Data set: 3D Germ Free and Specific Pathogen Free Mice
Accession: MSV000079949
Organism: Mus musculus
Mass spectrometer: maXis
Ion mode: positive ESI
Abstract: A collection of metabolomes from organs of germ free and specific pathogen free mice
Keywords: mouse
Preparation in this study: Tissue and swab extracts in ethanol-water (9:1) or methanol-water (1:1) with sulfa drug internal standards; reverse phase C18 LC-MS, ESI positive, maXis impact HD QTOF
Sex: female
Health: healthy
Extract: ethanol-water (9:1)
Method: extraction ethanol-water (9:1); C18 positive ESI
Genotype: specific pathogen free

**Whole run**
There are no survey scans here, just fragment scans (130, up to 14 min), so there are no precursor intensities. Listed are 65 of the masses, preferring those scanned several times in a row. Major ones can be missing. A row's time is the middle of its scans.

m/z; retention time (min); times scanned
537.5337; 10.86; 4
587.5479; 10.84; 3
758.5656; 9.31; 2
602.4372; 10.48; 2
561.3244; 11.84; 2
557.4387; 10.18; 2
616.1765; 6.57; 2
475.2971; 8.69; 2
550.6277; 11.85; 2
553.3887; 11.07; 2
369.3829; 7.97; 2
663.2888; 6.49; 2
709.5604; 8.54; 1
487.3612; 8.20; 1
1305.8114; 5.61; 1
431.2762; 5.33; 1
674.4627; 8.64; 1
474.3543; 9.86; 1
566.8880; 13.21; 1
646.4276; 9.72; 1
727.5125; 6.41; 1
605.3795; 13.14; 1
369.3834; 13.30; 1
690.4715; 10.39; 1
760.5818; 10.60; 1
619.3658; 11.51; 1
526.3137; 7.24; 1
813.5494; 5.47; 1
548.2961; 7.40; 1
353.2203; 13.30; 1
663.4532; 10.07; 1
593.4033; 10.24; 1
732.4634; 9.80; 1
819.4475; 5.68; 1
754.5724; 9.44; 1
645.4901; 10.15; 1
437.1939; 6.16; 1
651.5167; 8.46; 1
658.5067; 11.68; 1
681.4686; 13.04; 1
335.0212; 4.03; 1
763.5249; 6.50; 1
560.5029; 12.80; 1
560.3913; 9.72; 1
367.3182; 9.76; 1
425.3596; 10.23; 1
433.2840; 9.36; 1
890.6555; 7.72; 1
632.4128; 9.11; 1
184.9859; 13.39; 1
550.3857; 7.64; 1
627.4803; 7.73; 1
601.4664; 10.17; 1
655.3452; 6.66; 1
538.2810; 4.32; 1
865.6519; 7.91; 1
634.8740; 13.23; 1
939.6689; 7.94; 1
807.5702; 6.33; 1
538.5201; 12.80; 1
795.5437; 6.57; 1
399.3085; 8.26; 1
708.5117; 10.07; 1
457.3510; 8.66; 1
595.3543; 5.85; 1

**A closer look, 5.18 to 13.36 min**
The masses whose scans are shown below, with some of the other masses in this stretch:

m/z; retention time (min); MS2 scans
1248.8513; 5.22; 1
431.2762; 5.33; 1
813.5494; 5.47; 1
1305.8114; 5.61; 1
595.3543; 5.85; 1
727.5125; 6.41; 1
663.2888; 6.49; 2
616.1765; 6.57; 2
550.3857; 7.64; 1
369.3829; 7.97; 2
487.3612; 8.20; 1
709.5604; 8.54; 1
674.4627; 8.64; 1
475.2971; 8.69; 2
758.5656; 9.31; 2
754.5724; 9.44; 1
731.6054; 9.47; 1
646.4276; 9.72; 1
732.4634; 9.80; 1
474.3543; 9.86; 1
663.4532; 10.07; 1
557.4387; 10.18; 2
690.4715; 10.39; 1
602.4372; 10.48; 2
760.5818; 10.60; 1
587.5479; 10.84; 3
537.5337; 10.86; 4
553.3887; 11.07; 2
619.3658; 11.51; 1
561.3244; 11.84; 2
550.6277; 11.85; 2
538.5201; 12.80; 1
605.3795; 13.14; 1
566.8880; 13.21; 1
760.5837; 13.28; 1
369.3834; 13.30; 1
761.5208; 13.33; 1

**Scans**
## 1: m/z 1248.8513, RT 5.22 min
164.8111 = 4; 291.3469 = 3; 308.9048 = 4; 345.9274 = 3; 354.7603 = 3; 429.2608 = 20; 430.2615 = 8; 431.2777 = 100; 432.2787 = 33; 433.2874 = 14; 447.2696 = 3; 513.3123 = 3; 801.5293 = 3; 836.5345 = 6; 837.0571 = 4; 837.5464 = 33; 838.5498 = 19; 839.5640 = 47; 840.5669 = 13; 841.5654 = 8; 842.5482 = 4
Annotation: Best ion formula, uncertain: C63H114N11O14+.
Ranked candidates for C63H113N11O14 [M+H]+:
  CC=CCC(C)C(O)C1C(=O)NC(CC)C(=O)N(C)C(CO)C(=O)N(C)C(CC(C)(C)O)C(=O)NC(C(C)C)C(=O)N(C)C(CC(C)C)C(=O)NC(C)C(=O)NC(C)C(=O)N(C)C(CC(C)C)C(=O)N(C)C(CC(C)C)C(=O)N(C)C(C(C)C)C(=O)N1C 0.10
  other 0.90

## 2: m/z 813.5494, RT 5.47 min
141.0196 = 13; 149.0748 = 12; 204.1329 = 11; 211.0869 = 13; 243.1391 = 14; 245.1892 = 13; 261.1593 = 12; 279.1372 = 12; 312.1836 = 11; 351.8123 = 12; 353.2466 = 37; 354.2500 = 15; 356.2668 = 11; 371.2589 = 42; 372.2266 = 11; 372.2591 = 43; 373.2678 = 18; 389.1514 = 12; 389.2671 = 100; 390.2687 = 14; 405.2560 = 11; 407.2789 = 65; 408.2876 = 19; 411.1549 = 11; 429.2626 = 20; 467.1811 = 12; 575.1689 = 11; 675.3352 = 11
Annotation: Ion formula C48H77O10+; adduct and structure open.
Assigned peaks:
  429.2626 = C26H37O5+
  408.2876 = C24H40O5+•
  407.2789 = C24H39O5+
  405.2560 = C31H33+
  389.2671 = C24H37O4+
  389.1514 = C28H21O2+
  371.2589 = C24H35O3+
  353.2466 = C24H33O2+
  279.1372 = C19H19O2+
  245.1892 = C17H25O+
  243.1391 = C16H19O2+

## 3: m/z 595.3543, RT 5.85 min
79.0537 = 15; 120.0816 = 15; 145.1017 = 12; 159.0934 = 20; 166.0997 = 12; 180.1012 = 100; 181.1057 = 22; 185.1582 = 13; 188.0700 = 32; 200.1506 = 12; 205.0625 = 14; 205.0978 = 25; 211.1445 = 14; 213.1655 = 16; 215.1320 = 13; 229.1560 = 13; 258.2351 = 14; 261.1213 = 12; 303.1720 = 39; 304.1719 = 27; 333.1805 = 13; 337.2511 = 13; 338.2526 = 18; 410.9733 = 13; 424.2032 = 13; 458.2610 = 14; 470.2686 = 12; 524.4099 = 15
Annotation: Fragments with one fitting formula: 145.1017 C11H13+, 120.0816 C8H10N+, 79.0537 C6H7+.

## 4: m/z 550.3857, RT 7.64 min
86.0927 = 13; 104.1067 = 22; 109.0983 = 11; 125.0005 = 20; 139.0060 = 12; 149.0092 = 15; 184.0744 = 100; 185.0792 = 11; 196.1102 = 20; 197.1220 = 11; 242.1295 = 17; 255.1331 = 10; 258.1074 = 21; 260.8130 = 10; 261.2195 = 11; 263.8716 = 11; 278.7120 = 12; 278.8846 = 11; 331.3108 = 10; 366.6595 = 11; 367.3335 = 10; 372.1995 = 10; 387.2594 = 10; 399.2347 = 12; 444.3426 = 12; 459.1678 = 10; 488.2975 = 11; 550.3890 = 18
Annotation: LPC 20:1, C28H56NO7P, [M+H]+; lysophosphatidylcholine by its class-specific fragments. The chain is known only by its carbons and double bonds.
Assigned peaks:
  550.3890 = C28H57NO7P+ precursor
  196.1102 = C7H19NO3P+
  184.0744 = C5H15NO4P+
  125.0005 = C2H6O4P+
  104.1067 = C5H14NO+

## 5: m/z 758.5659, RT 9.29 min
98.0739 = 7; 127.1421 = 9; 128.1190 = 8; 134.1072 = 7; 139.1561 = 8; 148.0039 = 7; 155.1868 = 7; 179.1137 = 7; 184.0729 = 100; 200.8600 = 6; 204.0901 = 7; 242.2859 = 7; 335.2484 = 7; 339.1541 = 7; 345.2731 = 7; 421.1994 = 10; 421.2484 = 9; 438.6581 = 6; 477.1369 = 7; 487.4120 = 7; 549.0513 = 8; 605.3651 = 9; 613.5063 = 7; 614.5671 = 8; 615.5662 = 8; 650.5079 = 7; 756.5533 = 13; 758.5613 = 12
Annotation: Lipid: PC 34:2 (C42H80NO8P, [M+H]+).
Assigned peaks:
  758.5613 = C42H81NO8P+ precursor
  650.5079 = C35H73NO7P+
  614.5671 = C37H77NO3P+
  487.4120 = C32H55O3+
  421.1994 = C19H34O8P+
  184.0729 = C5H15NO4P+

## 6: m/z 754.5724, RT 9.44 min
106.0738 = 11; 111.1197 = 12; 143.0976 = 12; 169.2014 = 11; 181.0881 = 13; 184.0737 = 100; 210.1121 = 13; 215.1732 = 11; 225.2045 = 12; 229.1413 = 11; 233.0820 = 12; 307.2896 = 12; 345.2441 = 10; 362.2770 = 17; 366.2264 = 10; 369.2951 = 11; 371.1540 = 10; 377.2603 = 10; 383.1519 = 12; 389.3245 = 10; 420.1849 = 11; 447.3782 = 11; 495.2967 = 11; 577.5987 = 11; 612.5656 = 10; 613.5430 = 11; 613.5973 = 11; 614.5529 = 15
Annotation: Best ion formula, uncertain: C43H81NO7P+. Class: Glycerophospholipids.
Assigned peaks:
  614.5529 = C40H72NO3+
  345.2441 = C22H33O3+
  233.0820 = C13H13O4+
  210.1121 = C11H16NO3+
  184.0737 = C5H15NO4P+
  181.0881 = C13H11N+•

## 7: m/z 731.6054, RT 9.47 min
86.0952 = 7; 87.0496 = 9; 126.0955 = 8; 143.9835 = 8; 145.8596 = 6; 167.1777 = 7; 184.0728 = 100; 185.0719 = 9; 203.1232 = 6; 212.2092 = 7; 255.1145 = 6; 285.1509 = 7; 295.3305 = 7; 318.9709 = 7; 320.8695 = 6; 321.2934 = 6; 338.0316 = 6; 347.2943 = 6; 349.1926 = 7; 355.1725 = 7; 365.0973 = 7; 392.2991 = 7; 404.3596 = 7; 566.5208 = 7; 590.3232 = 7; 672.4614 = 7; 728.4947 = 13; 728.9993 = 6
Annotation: SM 36:1;O2, C41H83N2O6P, [M+H]+; sphingomyelin by its class-specific fragments. Sum composition; the individual chains are not resolved.
Assigned peaks:
  347.2943 = C23H39O2+
  255.1145 = C13H20O3P+
  184.0728 = C5H15NO4P+
  143.9835 = C4H3NO3P+

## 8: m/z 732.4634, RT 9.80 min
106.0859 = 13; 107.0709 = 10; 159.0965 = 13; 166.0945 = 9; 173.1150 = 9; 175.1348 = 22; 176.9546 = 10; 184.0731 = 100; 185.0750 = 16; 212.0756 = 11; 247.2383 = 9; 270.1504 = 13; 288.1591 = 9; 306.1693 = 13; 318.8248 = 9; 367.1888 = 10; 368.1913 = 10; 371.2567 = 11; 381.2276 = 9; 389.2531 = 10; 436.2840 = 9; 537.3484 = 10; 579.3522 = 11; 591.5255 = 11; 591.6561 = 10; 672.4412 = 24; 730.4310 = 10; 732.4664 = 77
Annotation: Precursor loses C2H4O2 to 672.4412. Fragments with one fitting formula: 107.0709 C4H11O3+, 106.0859 C4H12NO2+.

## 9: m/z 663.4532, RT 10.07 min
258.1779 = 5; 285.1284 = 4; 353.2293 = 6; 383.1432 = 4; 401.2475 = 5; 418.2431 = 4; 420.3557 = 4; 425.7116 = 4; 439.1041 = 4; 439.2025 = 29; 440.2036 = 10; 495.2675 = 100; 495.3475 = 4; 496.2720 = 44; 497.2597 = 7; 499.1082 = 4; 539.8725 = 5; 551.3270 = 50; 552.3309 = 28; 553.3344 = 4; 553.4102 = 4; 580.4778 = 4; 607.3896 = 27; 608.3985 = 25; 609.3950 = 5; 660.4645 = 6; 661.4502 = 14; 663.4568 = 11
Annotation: Tentative: Tris(2,4-di-tert-butylphenyl)phosphate (C42H63O4P, [M+H]+), CC(C)(C)c1ccc(OP(=O)(Oc2ccc(C(C)(C)C)cc2C(C)(C)C)Oc2ccc(C(C)(C)C)cc2C(C)(C)C)c(C(C)(C)C)c1, or a close isomer. (Organic phosphoric acids and derivatives).
Assigned peaks:
  608.3985 = C38H57O4P+•
  607.3896 = C38H56O4P+
  551.3270 = C34H48O4P+
  495.2675 = C30H40O4P+
  439.2025 = C26H32O4P+

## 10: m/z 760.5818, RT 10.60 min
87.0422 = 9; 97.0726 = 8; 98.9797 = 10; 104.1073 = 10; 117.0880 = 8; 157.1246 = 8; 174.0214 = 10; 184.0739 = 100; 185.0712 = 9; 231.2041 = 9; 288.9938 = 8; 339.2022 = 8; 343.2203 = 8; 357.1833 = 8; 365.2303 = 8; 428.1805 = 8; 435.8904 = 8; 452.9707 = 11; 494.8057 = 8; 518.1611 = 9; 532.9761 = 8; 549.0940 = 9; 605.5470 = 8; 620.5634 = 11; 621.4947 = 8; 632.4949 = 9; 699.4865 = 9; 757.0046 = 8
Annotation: [M+H]+ of PC 34:1, C42H82NO8P (rule-based lipid annotation). Only the total of carbons and double bonds is known.
Assigned peaks:
  620.5634 = C39H74NO4+
  605.5470 = C39H73O4+
  365.2303 = C21H33O5+
  184.0739 = C5H15NO4P+
  104.1073 = C5H14NO+

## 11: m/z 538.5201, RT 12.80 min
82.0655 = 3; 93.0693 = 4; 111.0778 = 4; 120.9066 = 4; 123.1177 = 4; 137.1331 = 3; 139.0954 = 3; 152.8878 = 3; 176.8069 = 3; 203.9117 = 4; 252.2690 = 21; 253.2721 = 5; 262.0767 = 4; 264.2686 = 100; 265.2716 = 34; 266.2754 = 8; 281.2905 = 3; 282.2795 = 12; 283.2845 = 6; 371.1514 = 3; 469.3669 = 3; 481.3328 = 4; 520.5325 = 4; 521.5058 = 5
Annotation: ceramide; Cer 18:1;O2/16:0; C34H67NO3; [M+H]+. Double-bond positions are not determined.
Assigned peaks:
  282.2795 = C18H36NO+
  264.2686 = C18H34N+
  252.2690 = C17H34N+

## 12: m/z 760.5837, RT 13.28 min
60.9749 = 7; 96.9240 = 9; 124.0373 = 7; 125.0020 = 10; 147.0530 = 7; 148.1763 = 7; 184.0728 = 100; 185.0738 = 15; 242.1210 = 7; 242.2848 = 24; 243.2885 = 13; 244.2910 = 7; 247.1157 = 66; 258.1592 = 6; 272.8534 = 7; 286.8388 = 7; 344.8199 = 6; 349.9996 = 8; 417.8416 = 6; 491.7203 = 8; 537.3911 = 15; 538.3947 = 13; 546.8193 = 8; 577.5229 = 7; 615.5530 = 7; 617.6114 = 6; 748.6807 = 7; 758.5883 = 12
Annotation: [M+H]+ of PC 34:1, C42H82NO8P (rule-based lipid annotation).
Assigned peaks:
  537.3911 = C28H58O7P+
  242.2848 = C16H36N+
  184.0728 = C5H15NO4P+

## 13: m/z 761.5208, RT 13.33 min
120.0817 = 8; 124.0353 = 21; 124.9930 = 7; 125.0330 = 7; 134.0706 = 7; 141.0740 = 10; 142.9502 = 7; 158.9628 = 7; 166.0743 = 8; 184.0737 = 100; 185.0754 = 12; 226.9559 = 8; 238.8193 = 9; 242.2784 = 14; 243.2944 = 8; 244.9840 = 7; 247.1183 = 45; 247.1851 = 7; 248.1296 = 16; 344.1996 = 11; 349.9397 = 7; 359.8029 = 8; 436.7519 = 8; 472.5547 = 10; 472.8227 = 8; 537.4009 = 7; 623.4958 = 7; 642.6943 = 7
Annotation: Fragments with one fitting formula: 134.0706 C7H8N3+, 120.0817 C8H10N+.

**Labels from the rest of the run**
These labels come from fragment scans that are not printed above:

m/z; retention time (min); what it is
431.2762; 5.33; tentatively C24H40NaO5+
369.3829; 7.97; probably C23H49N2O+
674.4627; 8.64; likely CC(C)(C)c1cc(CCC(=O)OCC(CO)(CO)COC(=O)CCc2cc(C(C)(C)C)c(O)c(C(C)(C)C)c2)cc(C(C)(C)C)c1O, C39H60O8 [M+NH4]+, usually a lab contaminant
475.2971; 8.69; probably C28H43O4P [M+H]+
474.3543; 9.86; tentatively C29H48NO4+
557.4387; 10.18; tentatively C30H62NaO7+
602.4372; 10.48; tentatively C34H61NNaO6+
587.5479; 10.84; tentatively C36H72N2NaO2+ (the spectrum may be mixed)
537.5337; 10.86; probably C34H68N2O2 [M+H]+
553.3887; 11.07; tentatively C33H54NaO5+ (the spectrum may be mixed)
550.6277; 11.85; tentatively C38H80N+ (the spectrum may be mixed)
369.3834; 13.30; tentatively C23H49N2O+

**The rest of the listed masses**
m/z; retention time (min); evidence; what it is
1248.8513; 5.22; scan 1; tentatively C63H114N11O14+
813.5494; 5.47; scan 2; C48H77O10+
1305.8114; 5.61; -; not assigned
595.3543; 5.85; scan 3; not assigned
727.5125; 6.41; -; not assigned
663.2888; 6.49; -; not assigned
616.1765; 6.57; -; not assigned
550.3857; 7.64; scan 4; LPC 20:1, C28H56NO7P [M+H]+
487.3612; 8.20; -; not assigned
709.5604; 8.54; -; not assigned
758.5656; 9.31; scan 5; PC 34:2, C42H80NO8P [M+H]+
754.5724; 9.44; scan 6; tentatively C43H81NO7P+
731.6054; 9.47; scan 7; SM 36:1;O2, C41H83N2O6P [M+H]+
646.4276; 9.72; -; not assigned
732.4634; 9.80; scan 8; not assigned
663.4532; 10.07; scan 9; tentatively Tris(2,4-di-tert-butylphenyl)phosphate or an isomer, C42H63O4P [M+H]+, usually a lab contaminant
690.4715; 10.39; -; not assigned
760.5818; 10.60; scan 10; PC 34:1, C42H82NO8P [M+H]+
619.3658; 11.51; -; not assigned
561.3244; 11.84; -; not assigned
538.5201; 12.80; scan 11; Cer 18:1;O2/16:0, C34H67NO3 [M+H]+
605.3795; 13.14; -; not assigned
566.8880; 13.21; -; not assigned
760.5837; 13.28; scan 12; PC 34:1, C42H82NO8P [M+H]+
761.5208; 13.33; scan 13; not assigned